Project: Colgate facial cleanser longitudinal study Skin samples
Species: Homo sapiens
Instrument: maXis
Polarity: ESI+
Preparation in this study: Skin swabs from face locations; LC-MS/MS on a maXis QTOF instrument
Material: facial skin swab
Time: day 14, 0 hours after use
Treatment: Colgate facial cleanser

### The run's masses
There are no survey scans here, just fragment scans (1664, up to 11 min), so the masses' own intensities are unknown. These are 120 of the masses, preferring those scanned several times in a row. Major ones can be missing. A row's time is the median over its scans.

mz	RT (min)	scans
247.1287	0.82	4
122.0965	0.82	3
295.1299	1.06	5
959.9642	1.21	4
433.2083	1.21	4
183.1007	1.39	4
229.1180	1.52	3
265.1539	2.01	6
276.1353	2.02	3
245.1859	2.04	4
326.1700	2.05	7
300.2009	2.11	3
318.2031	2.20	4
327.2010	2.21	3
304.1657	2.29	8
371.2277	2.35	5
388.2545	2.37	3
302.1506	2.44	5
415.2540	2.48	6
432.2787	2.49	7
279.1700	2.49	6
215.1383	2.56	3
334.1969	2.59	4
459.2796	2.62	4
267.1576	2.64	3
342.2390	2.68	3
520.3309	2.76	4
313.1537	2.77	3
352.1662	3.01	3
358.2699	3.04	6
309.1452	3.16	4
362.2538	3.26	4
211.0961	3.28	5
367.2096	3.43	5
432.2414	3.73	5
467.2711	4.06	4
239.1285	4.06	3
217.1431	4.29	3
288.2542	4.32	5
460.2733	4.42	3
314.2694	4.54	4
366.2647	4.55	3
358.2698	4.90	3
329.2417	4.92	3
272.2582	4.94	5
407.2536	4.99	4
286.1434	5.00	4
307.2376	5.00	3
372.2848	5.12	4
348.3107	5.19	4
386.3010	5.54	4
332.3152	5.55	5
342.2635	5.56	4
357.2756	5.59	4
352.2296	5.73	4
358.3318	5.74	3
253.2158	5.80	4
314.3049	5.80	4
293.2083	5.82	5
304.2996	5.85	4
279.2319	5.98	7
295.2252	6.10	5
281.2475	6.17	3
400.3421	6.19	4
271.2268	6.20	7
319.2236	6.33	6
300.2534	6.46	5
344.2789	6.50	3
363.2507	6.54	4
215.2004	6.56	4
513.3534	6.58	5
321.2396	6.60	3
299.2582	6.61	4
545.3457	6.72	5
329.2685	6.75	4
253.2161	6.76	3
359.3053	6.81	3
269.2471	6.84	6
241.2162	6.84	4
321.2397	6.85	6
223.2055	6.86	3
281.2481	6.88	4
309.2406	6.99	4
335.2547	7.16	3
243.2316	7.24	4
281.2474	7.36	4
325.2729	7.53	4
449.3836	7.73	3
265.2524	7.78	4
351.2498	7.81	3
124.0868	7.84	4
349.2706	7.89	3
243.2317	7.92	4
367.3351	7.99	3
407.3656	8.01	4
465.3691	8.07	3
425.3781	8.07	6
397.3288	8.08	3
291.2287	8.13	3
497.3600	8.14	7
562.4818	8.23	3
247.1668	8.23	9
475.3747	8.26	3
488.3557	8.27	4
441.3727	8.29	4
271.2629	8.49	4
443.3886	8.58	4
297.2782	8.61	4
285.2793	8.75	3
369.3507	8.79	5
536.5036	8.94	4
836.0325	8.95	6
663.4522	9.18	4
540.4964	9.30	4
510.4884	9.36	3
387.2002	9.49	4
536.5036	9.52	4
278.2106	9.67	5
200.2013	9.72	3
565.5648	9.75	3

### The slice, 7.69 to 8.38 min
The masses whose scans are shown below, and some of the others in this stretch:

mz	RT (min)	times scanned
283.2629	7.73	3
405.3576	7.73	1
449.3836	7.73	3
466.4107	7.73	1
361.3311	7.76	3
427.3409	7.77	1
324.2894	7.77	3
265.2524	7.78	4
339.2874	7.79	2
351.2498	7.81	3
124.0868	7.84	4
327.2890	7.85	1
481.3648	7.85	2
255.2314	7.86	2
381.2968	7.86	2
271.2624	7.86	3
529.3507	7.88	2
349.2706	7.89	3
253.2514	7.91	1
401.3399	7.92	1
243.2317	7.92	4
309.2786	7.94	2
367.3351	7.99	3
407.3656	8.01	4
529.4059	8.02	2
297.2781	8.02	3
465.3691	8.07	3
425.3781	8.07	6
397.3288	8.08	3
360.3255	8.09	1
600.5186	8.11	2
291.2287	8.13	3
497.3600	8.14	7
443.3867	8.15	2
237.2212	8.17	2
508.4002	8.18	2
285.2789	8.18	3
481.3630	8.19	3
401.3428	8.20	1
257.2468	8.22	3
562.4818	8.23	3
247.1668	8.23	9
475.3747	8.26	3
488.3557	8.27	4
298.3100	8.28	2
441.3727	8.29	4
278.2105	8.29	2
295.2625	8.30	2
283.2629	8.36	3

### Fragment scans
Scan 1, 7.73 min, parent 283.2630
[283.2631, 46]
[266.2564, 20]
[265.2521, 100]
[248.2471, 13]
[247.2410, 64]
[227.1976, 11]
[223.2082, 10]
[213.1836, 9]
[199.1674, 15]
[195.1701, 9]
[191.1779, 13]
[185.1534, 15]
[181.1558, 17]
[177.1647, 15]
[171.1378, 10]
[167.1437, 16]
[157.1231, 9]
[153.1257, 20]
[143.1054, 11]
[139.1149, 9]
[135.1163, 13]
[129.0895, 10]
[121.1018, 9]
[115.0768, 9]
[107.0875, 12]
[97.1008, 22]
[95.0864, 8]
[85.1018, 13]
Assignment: The ion is C18H35O2+.

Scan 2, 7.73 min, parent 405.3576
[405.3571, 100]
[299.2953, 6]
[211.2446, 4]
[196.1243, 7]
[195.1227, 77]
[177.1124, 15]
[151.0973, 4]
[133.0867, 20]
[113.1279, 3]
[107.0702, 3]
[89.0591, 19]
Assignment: Tentatively 2-[2-[2-(2-pentadecoxyethoxy)ethoxy]ethoxy]ethanol, CCCCCCCCCCCCCCCOCCOCCOCCOCCO or a related isomer (C23H48O5, [M+H]+).

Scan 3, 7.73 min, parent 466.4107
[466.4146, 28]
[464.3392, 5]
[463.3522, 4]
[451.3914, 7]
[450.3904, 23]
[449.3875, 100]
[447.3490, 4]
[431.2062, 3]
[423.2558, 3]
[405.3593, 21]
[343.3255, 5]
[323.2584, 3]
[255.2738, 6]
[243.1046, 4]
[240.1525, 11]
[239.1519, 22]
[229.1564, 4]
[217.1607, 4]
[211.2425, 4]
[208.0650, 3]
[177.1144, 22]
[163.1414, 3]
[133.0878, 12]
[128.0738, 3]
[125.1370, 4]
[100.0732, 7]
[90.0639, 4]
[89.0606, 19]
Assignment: Best ion formula, uncertain: C25H56NO6+. Another ion of the same compound would help confirm this.

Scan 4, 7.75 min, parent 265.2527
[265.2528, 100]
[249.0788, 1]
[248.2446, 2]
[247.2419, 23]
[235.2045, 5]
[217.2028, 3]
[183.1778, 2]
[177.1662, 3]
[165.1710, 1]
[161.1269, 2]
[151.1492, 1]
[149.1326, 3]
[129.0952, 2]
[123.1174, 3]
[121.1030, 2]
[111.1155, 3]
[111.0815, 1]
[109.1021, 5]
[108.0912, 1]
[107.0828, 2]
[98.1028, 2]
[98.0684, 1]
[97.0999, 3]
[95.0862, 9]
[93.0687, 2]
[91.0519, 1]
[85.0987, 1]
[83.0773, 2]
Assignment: The ion is C18H33O+. Possibly formed in the source.

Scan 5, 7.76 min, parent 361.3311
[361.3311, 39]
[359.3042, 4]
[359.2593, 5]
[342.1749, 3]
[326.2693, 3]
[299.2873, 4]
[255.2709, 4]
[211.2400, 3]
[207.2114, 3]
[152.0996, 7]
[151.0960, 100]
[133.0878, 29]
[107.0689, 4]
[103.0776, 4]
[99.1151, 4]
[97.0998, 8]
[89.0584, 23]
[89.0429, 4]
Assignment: Tentatively 2-[2-(2-pentadecoxyethoxy)ethoxy]ethanol, CCCCCCCCCCCCCCCOCCOCCOCCO or a related isomer (C21H44O4, [M+H]+). A better scan would help confirm this.

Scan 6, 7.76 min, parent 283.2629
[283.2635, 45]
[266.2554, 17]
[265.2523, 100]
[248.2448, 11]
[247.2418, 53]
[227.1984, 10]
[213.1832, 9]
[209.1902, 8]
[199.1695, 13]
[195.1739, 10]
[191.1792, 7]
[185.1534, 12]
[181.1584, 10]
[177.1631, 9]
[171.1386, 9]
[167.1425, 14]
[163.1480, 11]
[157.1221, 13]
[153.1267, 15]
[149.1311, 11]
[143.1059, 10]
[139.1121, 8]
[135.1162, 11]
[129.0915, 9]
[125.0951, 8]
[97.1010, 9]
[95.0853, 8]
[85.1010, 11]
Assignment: The ion is C18H35O2+.

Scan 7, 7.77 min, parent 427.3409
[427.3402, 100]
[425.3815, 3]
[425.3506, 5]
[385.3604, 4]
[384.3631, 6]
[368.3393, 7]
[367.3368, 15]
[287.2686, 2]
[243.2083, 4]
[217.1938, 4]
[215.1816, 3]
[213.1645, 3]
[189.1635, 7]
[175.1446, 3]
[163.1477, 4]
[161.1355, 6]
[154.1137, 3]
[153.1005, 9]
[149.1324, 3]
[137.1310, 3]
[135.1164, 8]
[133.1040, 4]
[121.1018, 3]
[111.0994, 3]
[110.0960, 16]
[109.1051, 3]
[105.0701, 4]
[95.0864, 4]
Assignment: Appears at about the same time as scan 2, and together they fit one molecule, C23H48O5, as [M+H]+ there and [M+Na]+ here. So this ion is probably C23H48NaO5+.

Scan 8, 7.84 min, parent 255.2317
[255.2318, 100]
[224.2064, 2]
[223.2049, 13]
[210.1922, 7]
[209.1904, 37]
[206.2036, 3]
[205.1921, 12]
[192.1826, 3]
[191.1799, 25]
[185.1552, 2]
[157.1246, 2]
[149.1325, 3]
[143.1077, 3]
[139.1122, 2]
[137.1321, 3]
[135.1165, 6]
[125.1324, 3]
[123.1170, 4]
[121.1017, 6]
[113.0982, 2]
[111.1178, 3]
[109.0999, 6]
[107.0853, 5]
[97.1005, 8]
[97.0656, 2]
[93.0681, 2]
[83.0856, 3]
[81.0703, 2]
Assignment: Assigned ions: 223.2049 C15H27O+, 209.1904 C14H25O+, 191.1799 C14H23+. The ion is C16H31O2+.

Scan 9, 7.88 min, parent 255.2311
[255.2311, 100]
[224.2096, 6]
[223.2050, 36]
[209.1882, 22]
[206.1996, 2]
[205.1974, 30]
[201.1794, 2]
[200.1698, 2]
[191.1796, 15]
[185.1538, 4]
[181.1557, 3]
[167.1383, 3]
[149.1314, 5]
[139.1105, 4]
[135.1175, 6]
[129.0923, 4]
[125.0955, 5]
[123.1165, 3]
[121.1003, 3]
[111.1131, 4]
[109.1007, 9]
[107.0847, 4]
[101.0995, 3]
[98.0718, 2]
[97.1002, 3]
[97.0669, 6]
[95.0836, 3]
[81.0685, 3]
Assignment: The ion is C16H31O2+.

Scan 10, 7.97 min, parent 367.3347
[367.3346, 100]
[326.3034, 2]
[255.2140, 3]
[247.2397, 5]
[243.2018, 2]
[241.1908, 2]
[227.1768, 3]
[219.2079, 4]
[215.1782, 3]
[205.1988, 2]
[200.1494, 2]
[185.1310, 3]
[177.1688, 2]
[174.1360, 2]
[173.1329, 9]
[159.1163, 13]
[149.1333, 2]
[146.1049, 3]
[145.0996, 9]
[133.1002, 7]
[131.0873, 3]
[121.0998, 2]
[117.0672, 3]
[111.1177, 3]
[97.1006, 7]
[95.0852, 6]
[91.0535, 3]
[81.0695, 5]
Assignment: The ion is C27H43+. Likely class: Steroids and steroid derivatives.

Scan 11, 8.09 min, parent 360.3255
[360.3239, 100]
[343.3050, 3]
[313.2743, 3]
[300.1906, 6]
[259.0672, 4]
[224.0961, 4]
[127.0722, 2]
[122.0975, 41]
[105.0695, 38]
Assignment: Peaks explained: 122.0975 C8H12N+, 105.0695 C8H9+. Ion C24H42NO+, likely [M+H]+ of C24H41NO; structure open.
Possible structures for C24H41NO [M+H]+ (probability): C16 0 N-Acyl 2-phenylethylamine, CCCCCCCCCCCCCCCC(=O)NCCc1ccccc1, p=0.19; not listed, p=0.81

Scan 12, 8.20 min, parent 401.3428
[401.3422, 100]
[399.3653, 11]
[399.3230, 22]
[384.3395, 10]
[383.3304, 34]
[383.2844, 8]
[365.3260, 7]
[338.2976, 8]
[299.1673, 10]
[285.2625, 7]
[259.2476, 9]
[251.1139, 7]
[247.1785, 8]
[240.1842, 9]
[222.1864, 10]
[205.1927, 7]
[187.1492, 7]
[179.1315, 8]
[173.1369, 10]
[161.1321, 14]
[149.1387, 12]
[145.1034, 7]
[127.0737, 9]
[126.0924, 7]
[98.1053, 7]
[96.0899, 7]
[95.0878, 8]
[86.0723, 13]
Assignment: Best ion formula, uncertain: C27H45O2+.

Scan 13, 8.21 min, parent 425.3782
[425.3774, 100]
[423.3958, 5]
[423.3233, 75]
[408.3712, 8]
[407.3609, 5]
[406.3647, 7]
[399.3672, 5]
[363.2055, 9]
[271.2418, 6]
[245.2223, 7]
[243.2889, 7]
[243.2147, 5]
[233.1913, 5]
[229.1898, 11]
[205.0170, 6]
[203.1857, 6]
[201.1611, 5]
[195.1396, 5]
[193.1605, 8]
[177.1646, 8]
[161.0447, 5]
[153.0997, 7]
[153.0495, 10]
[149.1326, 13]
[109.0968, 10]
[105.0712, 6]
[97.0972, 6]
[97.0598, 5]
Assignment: Best ion formula, uncertain: C30H49O+. A better scan would help confirm this.

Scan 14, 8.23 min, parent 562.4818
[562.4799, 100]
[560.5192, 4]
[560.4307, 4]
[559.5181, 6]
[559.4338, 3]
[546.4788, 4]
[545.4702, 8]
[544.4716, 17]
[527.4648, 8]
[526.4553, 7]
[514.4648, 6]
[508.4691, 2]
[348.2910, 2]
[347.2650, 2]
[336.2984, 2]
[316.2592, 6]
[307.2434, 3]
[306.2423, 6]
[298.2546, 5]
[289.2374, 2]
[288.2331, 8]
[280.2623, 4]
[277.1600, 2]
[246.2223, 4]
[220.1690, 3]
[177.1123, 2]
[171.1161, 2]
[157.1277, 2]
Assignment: Fragments: 544.4716 C35H62NO3+, 306.2423 C19H32NO2+, 288.2331 C19H30NO+. Tentatively the lipid Cer 35:4;O3 (C35H63NO4, [M+H]+).

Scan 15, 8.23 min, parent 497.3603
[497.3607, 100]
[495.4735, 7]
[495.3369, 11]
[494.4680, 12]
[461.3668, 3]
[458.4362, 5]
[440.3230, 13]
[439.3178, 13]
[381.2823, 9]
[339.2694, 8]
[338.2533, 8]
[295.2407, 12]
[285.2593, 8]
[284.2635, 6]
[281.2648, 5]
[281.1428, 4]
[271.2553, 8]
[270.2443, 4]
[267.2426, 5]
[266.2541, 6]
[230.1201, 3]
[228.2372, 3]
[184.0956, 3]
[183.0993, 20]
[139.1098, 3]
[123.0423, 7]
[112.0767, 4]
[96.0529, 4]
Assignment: Best ion formula, uncertain: C30H50NaO4+. Another ion of the same compound would help confirm this.

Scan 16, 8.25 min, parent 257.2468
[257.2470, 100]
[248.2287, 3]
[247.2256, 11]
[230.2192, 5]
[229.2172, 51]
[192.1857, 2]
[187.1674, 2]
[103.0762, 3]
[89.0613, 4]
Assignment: Assigned product ions: 229.2172 C14H29O2+, 187.1674 C11H23O2+, 103.0762 C5H11O2+. Tentatively Ethyl myristate, CCCCCCCCCCCCCC(=O)OCC or a related isomer (C16H32O2, [M+H]+).

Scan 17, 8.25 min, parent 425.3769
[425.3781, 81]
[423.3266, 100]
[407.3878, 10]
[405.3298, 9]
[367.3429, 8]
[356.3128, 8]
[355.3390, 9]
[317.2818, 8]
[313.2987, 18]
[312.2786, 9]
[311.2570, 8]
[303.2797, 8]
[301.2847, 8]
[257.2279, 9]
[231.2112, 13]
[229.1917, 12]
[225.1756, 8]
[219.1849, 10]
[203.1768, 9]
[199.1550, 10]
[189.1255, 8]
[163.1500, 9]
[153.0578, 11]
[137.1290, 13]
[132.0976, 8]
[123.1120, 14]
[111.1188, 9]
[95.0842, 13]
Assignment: Best ion formula, uncertain: C30H49O+. A better scan would help confirm this.

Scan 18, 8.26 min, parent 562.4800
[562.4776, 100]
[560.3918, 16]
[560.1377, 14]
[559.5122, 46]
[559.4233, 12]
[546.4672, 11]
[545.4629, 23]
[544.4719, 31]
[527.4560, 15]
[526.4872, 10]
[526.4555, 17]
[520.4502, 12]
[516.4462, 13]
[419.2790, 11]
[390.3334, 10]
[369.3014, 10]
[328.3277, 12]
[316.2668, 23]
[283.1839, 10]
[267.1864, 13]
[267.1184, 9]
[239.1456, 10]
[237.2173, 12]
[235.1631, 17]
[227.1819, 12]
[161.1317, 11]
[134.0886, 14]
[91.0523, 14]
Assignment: Best ion formula, uncertain: C35H64NO4+. A better scan would help confirm this.

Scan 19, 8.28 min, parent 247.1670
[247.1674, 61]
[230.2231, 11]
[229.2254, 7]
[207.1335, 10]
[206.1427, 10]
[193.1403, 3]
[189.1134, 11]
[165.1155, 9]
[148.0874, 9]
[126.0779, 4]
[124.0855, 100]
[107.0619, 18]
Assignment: Best ion formula, uncertain: C12H19N6+.

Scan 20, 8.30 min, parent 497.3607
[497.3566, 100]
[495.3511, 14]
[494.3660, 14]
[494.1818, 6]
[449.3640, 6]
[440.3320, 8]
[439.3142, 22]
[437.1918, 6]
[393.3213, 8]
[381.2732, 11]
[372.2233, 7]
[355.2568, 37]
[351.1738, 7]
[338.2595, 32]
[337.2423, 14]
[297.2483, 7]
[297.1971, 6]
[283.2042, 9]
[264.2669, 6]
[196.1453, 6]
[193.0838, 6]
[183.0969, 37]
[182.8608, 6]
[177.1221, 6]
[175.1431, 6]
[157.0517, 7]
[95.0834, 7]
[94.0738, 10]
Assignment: Best ion formula, uncertain: C30H50NaO4+. Another ion of the same compound would help confirm this.

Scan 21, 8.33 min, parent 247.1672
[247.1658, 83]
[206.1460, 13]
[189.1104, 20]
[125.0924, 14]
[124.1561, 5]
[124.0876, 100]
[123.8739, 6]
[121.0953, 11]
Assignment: The ion is C12H19N6+. A better scan would help confirm this.

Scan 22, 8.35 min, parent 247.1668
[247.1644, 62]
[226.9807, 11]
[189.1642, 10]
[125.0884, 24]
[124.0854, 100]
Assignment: The ion is C12H19N6+. A better scan would help confirm this.

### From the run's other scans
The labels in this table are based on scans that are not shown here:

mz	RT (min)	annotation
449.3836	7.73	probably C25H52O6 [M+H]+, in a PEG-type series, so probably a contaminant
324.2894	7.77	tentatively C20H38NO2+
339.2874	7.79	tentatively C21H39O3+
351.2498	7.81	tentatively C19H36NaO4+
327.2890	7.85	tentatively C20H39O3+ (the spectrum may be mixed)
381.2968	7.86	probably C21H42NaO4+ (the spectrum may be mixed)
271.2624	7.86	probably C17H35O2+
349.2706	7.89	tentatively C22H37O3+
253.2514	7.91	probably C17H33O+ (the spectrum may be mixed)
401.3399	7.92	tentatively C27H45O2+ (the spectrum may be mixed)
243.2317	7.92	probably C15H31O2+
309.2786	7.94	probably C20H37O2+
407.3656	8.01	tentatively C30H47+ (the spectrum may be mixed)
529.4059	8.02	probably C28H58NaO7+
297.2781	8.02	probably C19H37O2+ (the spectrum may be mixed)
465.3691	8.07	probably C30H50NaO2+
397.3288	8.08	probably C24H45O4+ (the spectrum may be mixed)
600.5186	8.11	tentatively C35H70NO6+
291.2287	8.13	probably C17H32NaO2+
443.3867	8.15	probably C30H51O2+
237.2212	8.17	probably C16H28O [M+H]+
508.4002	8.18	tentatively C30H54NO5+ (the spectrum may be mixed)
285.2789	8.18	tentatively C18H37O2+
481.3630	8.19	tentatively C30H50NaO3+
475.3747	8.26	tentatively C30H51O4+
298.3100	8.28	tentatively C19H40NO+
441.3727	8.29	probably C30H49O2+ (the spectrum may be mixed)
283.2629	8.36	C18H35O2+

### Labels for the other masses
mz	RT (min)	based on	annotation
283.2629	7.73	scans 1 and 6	C18H35O2+
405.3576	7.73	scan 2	tentatively 2-[2-[2-(2-pentadecoxyethoxy)ethoxy]ethoxy]ethanol or an isomer, C23H48O5 [M+H]+, usually a lab contaminant
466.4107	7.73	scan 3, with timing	probably [M+NH4]+ of the molecule that gives 449.3836 (C25H52O6), in a PEG-type series, so probably a contaminant
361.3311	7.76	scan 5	tentatively 2-[2-(2-pentadecoxyethoxy)ethoxy]ethanol or an isomer, C21H44O4 [M+H]+, usually a lab contaminant
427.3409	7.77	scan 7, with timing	probably [M+Na]+ of the molecule that gives 405.3576 (C23H48O5), usually a lab contaminant
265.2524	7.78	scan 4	C18H33O+
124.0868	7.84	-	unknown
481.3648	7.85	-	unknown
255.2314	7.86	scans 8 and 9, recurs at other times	C16H31O2+ (perhaps background, or a peak's tail)
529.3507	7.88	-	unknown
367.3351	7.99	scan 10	C27H43+
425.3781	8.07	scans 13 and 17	tentatively C30H49O+
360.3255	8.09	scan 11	probably C24H41NO [M+H]+
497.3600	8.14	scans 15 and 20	tentatively C30H50NaO4+
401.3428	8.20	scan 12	tentatively C27H45O2+
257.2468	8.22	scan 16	tentatively Ethyl myristate or an isomer, C16H32O2 [M+H]+
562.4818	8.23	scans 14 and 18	tentatively Cer 35:4;O3, C35H63NO4 [M+H]+
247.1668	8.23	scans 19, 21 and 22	tentatively C12H19N6+
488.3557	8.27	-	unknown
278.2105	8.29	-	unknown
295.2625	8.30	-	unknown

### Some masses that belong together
- At 7.73 min, 2 masses probably come from one molecule, tentatively 2-[2-[2-(2-pentadecoxyethoxy)ethoxy]ethoxy]ethanol or an isomer (C23H48O5), usually a lab contaminant: 405.3576 [M+H]+ and 427.3409 [M+Na]+.
- At 7.73 min, 2 masses probably come from one molecule, C25H52O6, in a PEG-type series, so probably a contaminant: 449.3836 [M+H]+ and 466.4107 [M+NH4]+.